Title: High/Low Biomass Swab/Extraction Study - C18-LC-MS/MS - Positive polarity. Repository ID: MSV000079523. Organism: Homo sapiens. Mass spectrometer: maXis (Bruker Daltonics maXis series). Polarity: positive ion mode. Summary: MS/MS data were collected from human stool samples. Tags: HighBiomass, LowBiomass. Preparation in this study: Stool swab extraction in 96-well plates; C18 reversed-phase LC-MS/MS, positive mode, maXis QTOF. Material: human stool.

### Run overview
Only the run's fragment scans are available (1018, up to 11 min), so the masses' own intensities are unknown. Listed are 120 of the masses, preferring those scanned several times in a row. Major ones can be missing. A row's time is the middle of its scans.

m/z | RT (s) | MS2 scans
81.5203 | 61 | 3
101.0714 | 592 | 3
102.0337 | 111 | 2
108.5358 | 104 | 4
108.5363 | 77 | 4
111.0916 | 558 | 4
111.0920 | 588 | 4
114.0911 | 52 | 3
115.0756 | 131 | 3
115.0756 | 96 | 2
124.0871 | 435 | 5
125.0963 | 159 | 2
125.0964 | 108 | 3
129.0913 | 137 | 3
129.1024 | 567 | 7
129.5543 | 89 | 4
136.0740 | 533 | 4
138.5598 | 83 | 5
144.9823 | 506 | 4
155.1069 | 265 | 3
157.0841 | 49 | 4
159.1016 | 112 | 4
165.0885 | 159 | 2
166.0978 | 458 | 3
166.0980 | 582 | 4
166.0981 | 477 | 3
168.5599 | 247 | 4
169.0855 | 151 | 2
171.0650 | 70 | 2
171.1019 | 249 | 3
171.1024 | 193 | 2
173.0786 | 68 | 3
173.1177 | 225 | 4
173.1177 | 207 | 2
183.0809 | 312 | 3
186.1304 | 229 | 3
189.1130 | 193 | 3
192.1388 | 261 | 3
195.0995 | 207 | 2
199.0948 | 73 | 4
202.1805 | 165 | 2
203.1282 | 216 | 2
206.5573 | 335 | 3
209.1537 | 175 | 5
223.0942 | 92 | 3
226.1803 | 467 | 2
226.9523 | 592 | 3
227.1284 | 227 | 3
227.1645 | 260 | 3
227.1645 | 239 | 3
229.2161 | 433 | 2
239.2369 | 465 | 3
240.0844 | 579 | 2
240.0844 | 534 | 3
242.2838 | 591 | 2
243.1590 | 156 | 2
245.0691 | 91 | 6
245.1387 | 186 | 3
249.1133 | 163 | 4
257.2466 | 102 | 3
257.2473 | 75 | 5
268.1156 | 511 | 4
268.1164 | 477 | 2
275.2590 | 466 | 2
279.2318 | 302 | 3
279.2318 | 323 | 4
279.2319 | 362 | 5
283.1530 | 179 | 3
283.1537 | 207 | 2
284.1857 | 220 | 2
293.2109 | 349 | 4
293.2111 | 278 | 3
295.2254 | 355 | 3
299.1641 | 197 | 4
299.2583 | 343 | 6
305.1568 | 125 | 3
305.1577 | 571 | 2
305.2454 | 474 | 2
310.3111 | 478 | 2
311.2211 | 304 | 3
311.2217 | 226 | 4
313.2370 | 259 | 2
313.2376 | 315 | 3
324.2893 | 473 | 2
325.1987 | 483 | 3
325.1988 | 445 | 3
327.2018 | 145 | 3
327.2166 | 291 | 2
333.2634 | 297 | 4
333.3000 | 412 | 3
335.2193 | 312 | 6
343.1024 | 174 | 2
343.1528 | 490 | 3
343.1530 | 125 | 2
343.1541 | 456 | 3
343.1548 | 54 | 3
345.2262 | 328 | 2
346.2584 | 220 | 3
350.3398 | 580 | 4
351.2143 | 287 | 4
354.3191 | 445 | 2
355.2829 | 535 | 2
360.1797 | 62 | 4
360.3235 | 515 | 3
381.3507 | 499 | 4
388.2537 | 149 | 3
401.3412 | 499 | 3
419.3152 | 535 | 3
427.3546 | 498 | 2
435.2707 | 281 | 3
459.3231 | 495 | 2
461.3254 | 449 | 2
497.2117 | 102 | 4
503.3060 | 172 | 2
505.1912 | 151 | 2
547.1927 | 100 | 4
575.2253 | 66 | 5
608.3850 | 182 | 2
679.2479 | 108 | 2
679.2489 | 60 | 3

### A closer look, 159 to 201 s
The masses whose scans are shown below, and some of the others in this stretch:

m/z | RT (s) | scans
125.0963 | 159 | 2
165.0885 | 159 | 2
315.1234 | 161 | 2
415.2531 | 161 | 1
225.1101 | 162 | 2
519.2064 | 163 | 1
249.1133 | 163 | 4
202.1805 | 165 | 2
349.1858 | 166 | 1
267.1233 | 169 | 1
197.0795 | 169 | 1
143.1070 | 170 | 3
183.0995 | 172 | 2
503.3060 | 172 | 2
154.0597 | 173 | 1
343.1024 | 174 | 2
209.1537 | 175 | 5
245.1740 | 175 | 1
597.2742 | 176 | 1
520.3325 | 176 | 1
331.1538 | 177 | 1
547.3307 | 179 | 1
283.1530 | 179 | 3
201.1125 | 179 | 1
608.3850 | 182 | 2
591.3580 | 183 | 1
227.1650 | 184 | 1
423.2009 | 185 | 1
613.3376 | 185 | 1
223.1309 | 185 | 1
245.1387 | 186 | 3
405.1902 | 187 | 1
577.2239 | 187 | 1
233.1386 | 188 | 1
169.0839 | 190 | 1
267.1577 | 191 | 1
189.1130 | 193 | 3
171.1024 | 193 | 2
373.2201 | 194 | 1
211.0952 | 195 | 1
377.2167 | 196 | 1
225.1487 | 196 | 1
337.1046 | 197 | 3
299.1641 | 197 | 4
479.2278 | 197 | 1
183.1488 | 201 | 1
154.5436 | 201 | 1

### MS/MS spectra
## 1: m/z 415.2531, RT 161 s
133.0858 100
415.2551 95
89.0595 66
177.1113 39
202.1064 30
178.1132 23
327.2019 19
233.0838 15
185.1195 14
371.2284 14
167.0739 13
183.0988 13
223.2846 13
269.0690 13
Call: [M+H]+ of C18H38O10; best candidate, uncertain: Nonaethylene glycol, OCCOCCOCCOCCOCCOCCOCCOCCOCCO. Much of the strong signal is not assigned to this ion.

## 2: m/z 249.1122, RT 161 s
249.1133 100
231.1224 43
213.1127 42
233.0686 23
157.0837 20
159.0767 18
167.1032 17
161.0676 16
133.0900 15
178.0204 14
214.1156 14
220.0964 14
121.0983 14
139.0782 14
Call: Ion formula probably C14H17O4+. A better scan would help confirm this. Much of the strong signal is not assigned to this ion.

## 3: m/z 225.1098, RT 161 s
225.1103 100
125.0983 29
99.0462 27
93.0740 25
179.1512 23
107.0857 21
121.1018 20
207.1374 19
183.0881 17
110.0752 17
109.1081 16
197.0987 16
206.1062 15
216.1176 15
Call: Ion formula probably C10H18NaO4+. This spectrum alone may not be enough to confirm it. Much of the strong signal is not assigned to this ion.

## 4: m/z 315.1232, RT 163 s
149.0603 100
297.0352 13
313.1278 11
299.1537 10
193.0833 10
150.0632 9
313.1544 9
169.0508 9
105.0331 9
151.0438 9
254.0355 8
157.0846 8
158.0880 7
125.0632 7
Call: Ion formula probably C18H19O5+.
Possible structures for C18H18O5 [M+H]+ (probability):
- Diethylene glycol dibenzoate, O=C(OCCOCCOC(=O)c1ccccc1)c1ccccc1 (32%)
- other (68%)
Annotated peaks:
- 169.0508: C8H9O4+
- 157.0846: C8H13O3+
- 149.0603: C9H9O2+
- 105.0331: C7H5O+

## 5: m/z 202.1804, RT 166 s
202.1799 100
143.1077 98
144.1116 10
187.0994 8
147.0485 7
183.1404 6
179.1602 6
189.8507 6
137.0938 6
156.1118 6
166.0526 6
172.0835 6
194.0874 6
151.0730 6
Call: Ion formula probably C11H24NO2+.
Annotated peaks:
- 202.1799: C11H24NO2+ precursor
- 143.1077: C8H15O2+ (C3H9N lost)

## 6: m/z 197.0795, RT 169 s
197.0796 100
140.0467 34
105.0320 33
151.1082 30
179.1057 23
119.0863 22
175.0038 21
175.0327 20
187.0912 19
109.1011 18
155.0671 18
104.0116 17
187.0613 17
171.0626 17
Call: The ion is C8H14NaO4+. Another ion of the same compound would help confirm this.

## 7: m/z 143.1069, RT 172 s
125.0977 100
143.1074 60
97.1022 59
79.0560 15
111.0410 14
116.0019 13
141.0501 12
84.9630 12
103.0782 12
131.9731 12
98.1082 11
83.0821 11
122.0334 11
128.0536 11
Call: The ion is C8H15O2+.
Possible structures for C8H14O2 [M+H]+ (probability):
- Cyclohexylacetic acid, O=C(O)CC1CCCCC1 (9%)
- CCCC1CCCC(=O)O1 (7%)
- gamma-Octanolactone, CCCCC1CCC(=O)O1 (5%)
- other (79%)
Annotated peaks:
- 143.1074: C8H15O2+ precursor
- 125.0977: C8H13O+ (H2O lost)
- 97.1022: C7H13+ (CH2O2 lost)

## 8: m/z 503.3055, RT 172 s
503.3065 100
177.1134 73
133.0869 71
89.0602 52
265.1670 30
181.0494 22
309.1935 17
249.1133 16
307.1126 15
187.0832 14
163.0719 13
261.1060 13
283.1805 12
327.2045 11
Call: [M+H]+ of C22H46O12, probably undecaethylene glycol, OCCOCCOCCOCCOCCOCCOCCOCCOCCOCCOCCO. Class: Organooxygen compounds.
Possible structures for C22H46O12 [M+H]+ (probability):
- undecaethylene glycol, OCCOCCOCCOCCOCCOCCOCCOCCOCCOCCOCCO (85%)
- other (15%)
Annotated peaks:
- 503.3065: C22H47O12+ precursor
- 327.2045: C14H31O8+ from *OCCOCCOCCOCCOCCOCCOCCO
- 309.1935: C14H29O7+ from *CCOCCOCCOCCOCCOCCOCCO
- 265.1670: C12H25O6+ from *CCOCCOCCOCCOCCOCCO
- 249.1133: C14H17O4+
- 181.0494: C9H9O4+
- 177.1134: C8H17O4+ from *CCOCCOCCOCCO
- 133.0869: C6H13O3+ from *CCOCCOCCO
- 89.0602: C4H9O2+ from *CCOCCO

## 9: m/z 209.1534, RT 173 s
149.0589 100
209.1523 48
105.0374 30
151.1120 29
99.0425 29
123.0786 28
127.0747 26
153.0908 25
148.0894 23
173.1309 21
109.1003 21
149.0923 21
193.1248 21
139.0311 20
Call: The ion is C13H21O2+. A better scan would help confirm this.

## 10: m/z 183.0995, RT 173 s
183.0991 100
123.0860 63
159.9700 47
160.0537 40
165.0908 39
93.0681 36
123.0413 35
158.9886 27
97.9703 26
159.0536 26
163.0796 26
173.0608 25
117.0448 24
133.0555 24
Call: Ion formula probably C8H16NaO3+. Another ion of the same compound would help confirm this. Much of the strong signal is not assigned to this ion.

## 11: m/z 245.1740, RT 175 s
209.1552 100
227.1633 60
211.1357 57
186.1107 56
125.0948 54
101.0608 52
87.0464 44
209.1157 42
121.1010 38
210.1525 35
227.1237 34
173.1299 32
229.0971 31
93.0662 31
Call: Ion formula probably C13H25O4+. Much of the strong signal is not assigned to this ion.

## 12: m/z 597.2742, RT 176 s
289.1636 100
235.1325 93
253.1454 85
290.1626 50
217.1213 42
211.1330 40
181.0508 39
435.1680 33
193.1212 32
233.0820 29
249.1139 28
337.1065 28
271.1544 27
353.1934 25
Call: Ion C26H45O15+, likely [M+H]+ of C26H44O15; structure open. A better scan would help confirm this.
Annotated peaks:
- 435.1680: C15H31O14+
- 353.1934: C19H29O6+
- 289.1636: C14H25O6+
- 271.1544: C14H23O5+
- 253.1454: C14H21O4+
- 249.1139: C14H17O4+
- 235.1325: C14H19O3+
- 233.0820: C13H13O4+
- 217.1213: C14H17O2+
- 211.1330: C12H19O3+
- 193.1212: C12H17O2+
- 181.0508: C9H9O4+

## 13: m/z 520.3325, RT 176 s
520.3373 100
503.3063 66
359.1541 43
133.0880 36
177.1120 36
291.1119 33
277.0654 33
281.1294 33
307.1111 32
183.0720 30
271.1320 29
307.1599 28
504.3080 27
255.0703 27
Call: Comes out with scan 8, and the two masses fit one molecule, C22H46O12, as [M+H]+ there and [M+NH4]+ here. The ion is then C22H50NO12+.

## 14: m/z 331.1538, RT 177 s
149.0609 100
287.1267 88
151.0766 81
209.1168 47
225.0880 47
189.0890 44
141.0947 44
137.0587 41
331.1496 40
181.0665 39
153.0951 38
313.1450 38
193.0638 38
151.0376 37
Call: Ion formula probably C19H23O5+.

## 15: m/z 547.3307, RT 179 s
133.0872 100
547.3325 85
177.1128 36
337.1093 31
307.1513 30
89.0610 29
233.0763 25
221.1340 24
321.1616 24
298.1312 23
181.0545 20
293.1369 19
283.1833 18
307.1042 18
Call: Ion formula probably C24H51O13+. A better scan would help confirm this.

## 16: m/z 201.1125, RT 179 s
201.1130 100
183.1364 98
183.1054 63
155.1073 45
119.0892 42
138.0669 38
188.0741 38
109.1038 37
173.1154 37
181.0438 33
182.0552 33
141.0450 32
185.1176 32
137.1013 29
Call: Ion formula probably C10H17O4+. Much of the strong signal is not assigned to this ion.

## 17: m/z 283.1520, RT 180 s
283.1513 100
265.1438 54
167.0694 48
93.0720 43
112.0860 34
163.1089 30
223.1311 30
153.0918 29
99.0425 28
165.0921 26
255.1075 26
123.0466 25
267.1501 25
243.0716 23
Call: Ion formula probably C15H23O5+. A better scan would help confirm this.

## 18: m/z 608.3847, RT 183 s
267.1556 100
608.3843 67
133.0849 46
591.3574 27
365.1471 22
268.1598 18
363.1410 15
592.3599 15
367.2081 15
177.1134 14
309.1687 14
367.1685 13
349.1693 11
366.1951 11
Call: Ion formula probably C26H58NO14+. This spectrum alone may not be enough to confirm it.

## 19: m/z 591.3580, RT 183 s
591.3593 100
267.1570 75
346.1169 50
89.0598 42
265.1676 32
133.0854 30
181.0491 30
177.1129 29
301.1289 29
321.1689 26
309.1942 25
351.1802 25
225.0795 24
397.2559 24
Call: Ion formula probably C26H55O14+. A better scan would help confirm this.

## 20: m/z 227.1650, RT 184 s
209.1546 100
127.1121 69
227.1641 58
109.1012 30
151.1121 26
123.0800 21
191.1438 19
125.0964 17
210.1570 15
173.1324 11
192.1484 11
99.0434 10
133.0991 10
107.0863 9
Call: Ion C13H23O3+, likely [M+H]+ of C13H22O3; structure open.
Possible structures for C13H22O3 [M+H]+ (probability):
- 6,6-dimethyl-2,5,10-undecanetrione, CC(=O)CCCC(C)(C)C(=O)CCC(C)=O (19%)
- other (81%)
Annotated peaks:
- 227.1641: C13H23O3+ precursor
- 209.1546: C13H21O2+ (H2O lost)
- 191.1438: C13H19O+ (2 H2O lost)
- 173.1324: C13H17+ (3 H2O lost)
- 151.1121: C10H15O+ (C3H8O2 lost)
- 127.1121: C8H15O+
- 125.0964: C8H13O+
- 123.0800: C8H11O+
- 109.1012: C8H13+
- 107.0863: C8H11+
- 99.0434: C5H7O2+

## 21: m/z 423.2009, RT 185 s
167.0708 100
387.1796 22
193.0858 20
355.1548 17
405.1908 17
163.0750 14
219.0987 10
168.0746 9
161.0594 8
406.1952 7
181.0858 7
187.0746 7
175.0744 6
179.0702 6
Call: [M+H]+ of C22H30O8; best candidate, uncertain: 5,5'-Dimethoxysecoisolariciresinol, COc1cc(CC(CO)C(CO)Cc2cc(OC)c(O)c(OC)c2)cc(OC)c1O. Class: Dibenzylbutane lignans.
Possible structures for C22H30O8 [M+H]+ (probability):
- 5,5'-Dimethoxysecoisolariciresinol, COc1cc(CC(CO)C(CO)Cc2cc(OC)c(O)c(OC)c2)cc(OC)c1O (57%)
- other (43%)
Annotated peaks:
- 405.1908: C22H29O7+ (H2O lost)
- 387.1796: C22H27O6+ (2 H2O lost)
- 355.1548: C21H23O5+
- 193.0858: C11H13O3+
- 187.0746: C12H11O2+
- 181.0858: C10H13O3+
- 179.0702: C10H11O3+
- 175.0744: C11H11O2+
- 167.0708: C9H11O3+
- 163.0750: C10H11O2+
- 161.0594: C10H9O2+

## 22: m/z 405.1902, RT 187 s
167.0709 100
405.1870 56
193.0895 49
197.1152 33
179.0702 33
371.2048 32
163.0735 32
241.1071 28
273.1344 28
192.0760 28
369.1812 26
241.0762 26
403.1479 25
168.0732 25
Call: The ion is C22H29O7+. A better scan would help confirm this. Much of the strong signal is not assigned to this ion.

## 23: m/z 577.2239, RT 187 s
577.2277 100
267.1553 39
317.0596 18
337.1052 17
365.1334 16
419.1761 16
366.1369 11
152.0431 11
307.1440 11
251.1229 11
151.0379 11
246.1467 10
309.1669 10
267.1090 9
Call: Ion formula probably C27H38NaO12+. Another ion of the same compound would help confirm this.
Annotated peaks:
- 365.1334: C20H22NaO5+
- 337.1052: C18H18NaO5+
- 267.1553: C13H24NaO4+
- 267.1090: C10H19O8+

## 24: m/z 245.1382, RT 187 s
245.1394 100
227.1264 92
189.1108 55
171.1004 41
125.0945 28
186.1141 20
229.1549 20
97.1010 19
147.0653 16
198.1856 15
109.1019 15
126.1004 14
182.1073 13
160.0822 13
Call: Ion formula probably C12H21O5+. A better scan would help confirm this.

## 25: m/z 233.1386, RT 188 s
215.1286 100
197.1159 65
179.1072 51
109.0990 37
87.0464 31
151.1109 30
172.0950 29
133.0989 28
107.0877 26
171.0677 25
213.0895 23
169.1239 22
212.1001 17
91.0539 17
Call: Ion formula probably C11H21O5+.

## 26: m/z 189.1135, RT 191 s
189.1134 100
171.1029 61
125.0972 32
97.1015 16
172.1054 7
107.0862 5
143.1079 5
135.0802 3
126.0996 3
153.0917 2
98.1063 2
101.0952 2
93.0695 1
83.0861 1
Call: Neutral formula C9H16O4 ([M+H]+); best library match Azelaic acid, SMILES O=C(O)CCCCCCCC(=O)O. Class: Lipids and lipid-like molecules > Fatty Acyls.
Annotated peaks:
- 189.1134: C9H17O4+ precursor
- 171.1029: C9H15O3+ (H2O lost)
- 153.0917: C9H13O2+ (2 H2O lost)
- 143.1079: C8H15O2+ (CH2O2 lost)
- 135.0802: C9H11O+ (3 H2O lost)
- 125.0972: C8H13O+ (CH2O2 + H2O lost)
- 107.0862: C8H11+
- 101.0952: C6H13O+ (C3H4O3 lost)
- 97.1015: C7H13+ (C2H4O4 lost)
- 93.0695: C7H9+
- 83.0861: C6H11+

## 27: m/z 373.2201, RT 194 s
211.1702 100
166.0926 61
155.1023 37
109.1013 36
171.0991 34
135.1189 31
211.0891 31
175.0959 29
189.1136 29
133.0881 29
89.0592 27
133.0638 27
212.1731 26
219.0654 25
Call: The ion is C19H33O7+. A better scan would help confirm this. Much of the strong signal is not assigned to this ion.

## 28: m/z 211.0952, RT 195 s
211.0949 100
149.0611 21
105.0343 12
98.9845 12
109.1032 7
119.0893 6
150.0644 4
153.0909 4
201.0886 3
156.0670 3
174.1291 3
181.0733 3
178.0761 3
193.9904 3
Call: The ion is C11H15O4+. A better scan would help confirm this.

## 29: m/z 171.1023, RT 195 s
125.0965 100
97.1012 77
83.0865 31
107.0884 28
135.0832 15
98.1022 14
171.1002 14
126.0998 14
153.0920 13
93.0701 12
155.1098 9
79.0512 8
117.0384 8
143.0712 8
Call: Appears at about the same time as scan 26, and together they fit one molecule, C9H16O4, as [M+H]+ there and [M+H-H2O]+ here. The ion is then C9H15O3+.
Annotated peaks:
- 171.1002: C9H15O3+ precursor
- 153.0920: C9H13O2+ (H2O lost)
- 143.0712: C7H11O3+ (C2H4 lost)
- 125.0965: C8H13O+ (CH2O2 lost)
- 97.1012: C7H13+ (C2H2O3 lost)
- 93.0701: C7H9+ (C2H6O3 lost)
- 83.0865: C6H11+ (C3H4O3 lost)

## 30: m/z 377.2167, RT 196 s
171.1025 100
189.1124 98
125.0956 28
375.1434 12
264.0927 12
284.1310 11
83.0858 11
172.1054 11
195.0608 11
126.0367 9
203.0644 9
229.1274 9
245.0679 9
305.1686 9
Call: Elutes with scan 26, and together they fit one molecule, C9H16O4, as [M+H]+ there and [2M+H]+ here. That would make the ion C18H33O8+.
Annotated peaks:
- 189.1124: C9H17O4+
- 171.1025: C9H15O3+
- 125.0956: C8H13O+
- 83.0858: C6H11+

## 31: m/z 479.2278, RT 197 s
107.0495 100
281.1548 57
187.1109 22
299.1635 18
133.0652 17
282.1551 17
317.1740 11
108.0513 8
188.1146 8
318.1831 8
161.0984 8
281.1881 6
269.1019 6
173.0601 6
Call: [M+H]+ of C25H34O9; a weak lead is OCC1OC(OC(CCc2ccc(O)cc2)CC(O)CCc2ccc(O)cc2)C(O)C(O)C1O or something close to it. Class: Diarylheptanoids.
Possible structures for C25H34O9 [M+H]+ (probability):
- OCC1OC(OC(CCc2ccc(O)cc2)CC(O)CCc2ccc(O)cc2)C(O)C(O)C1O (32%)
- OCC1OC(OC(CCc2ccc(O)cc2)C(O)CCCc2ccc(O)cc2)C(O)C(O)C1O (4%)
- other (64%)
Annotated peaks:
- 317.1740: C19H25O4+
- 299.1635: C19H23O3+
- 281.1881: C20H25O+
- 281.1548: C19H21O2+
- 269.1019: C13H17O6+
- 187.1109: C13H15O+
- 173.0601: C11H9O2+
- 133.0652: C9H9O+
- 107.0495: C7H7O+

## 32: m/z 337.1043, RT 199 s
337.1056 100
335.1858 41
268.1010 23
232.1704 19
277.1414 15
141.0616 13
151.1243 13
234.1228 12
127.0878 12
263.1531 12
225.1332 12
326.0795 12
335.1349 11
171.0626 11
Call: Ion formula probably C18H18NaO5+. A better scan would help confirm this.

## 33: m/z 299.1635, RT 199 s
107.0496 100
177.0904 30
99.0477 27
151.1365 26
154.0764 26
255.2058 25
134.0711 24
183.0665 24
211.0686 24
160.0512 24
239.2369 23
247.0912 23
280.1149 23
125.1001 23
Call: Ion formula probably C19H23O3+. A better scan would help confirm this. Much of the strong signal is not assigned to this ion.

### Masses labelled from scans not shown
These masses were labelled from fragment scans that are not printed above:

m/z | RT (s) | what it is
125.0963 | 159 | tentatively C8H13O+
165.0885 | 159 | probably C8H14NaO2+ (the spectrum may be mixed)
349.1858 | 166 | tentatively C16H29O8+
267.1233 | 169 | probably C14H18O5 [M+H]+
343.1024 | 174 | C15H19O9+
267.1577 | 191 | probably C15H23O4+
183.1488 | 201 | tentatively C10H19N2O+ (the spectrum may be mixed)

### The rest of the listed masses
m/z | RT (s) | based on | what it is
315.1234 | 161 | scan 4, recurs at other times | tentatively C18H19O5+ (perhaps background, or a peak's tail)
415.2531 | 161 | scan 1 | tentatively Nonaethylene glycol, C18H38O10 [M+H]+ (the spectrum may be mixed), usually a lab contaminant
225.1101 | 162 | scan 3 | tentatively C10H18NaO4+ (the spectrum may be mixed)
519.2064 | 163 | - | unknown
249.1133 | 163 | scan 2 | tentatively C14H17O4+ (the spectrum may be mixed)
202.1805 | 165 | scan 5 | tentatively C11H24NO2+
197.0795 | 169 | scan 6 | probably C8H14NaO4+
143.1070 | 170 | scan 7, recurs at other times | C8H15O2+ (perhaps background, or a peak's tail)
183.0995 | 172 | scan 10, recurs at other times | tentatively C8H16NaO3+ (the spectrum may be mixed) (perhaps background, or a peak's tail)
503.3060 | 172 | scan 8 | likely undecaethylene glycol, C22H46O12 [M+H]+, usually a lab contaminant
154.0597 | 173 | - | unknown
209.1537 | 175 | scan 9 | probably C13H21O2+
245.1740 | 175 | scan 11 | tentatively C13H25O4+ (the spectrum may be mixed)
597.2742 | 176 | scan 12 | probably C26H44O15 [M+H]+
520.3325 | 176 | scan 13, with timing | probably [M+NH4]+ of the molecule that gives 503.3060 (likely undecaethylene glycol), usually a lab contaminant
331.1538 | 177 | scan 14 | tentatively C19H23O5+
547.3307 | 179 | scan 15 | tentatively C24H51O13+
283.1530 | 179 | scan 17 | tentatively C15H23O5+
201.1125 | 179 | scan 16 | tentatively C10H17O4+ (the spectrum may be mixed)
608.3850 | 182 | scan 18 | tentatively C26H58NO14+
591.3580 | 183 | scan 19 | tentatively C26H55O14+
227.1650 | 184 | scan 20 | probably C13H22O3 [M+H]+
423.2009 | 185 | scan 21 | tentatively 5,5'-Dimethoxysecoisolariciresinol, C22H30O8 [M+H]+
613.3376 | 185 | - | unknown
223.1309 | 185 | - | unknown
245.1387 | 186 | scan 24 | tentatively C12H21O5+
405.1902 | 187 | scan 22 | probably C22H29O7+ (the spectrum may be mixed)
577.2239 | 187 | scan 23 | tentatively C27H38NaO12+
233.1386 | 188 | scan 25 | tentatively C11H21O5+
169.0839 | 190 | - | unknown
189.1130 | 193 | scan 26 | putatively Azelaic acid, C9H16O4 [M+H]+
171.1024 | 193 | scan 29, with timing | probably [M+H-H2O]+ of the molecule that gives 189.1130 (putatively Azelaic acid)
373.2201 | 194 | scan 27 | probably C19H33O7+ (the spectrum may be mixed)
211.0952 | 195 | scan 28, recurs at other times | probably C11H15O4+ (perhaps background, or a peak's tail)
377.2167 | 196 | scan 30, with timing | probably [2M+H]+ of the molecule that gives 189.1130 (putatively Azelaic acid)
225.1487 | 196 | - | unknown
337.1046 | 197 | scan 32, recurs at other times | tentatively C18H18NaO5+ (perhaps background, or a peak's tail)
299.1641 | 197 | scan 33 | tentatively C19H23O3+ (the spectrum may be mixed)
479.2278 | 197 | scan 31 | tentatively OCC1OC(OC(CCc2ccc(O)cc2)CC(O)CCc2ccc(O)cc2)C(O)C(O)C1O or an isomer, C25H34O9 [M+H]+
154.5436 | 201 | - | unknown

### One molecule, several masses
- At 172 s, 2 masses probably come from one molecule, likely undecaethylene glycol (C22H46O12), usually a lab contaminant: 503.3060 [M+H]+ and 520.3325 [M+NH4]+.
- At 193 s, 3 masses probably come from one molecule, putatively Azelaic acid (C9H16O4): 189.1130 [M+H]+, 171.1024 [M+H-H2O]+ and 377.2167 [2M+H]+.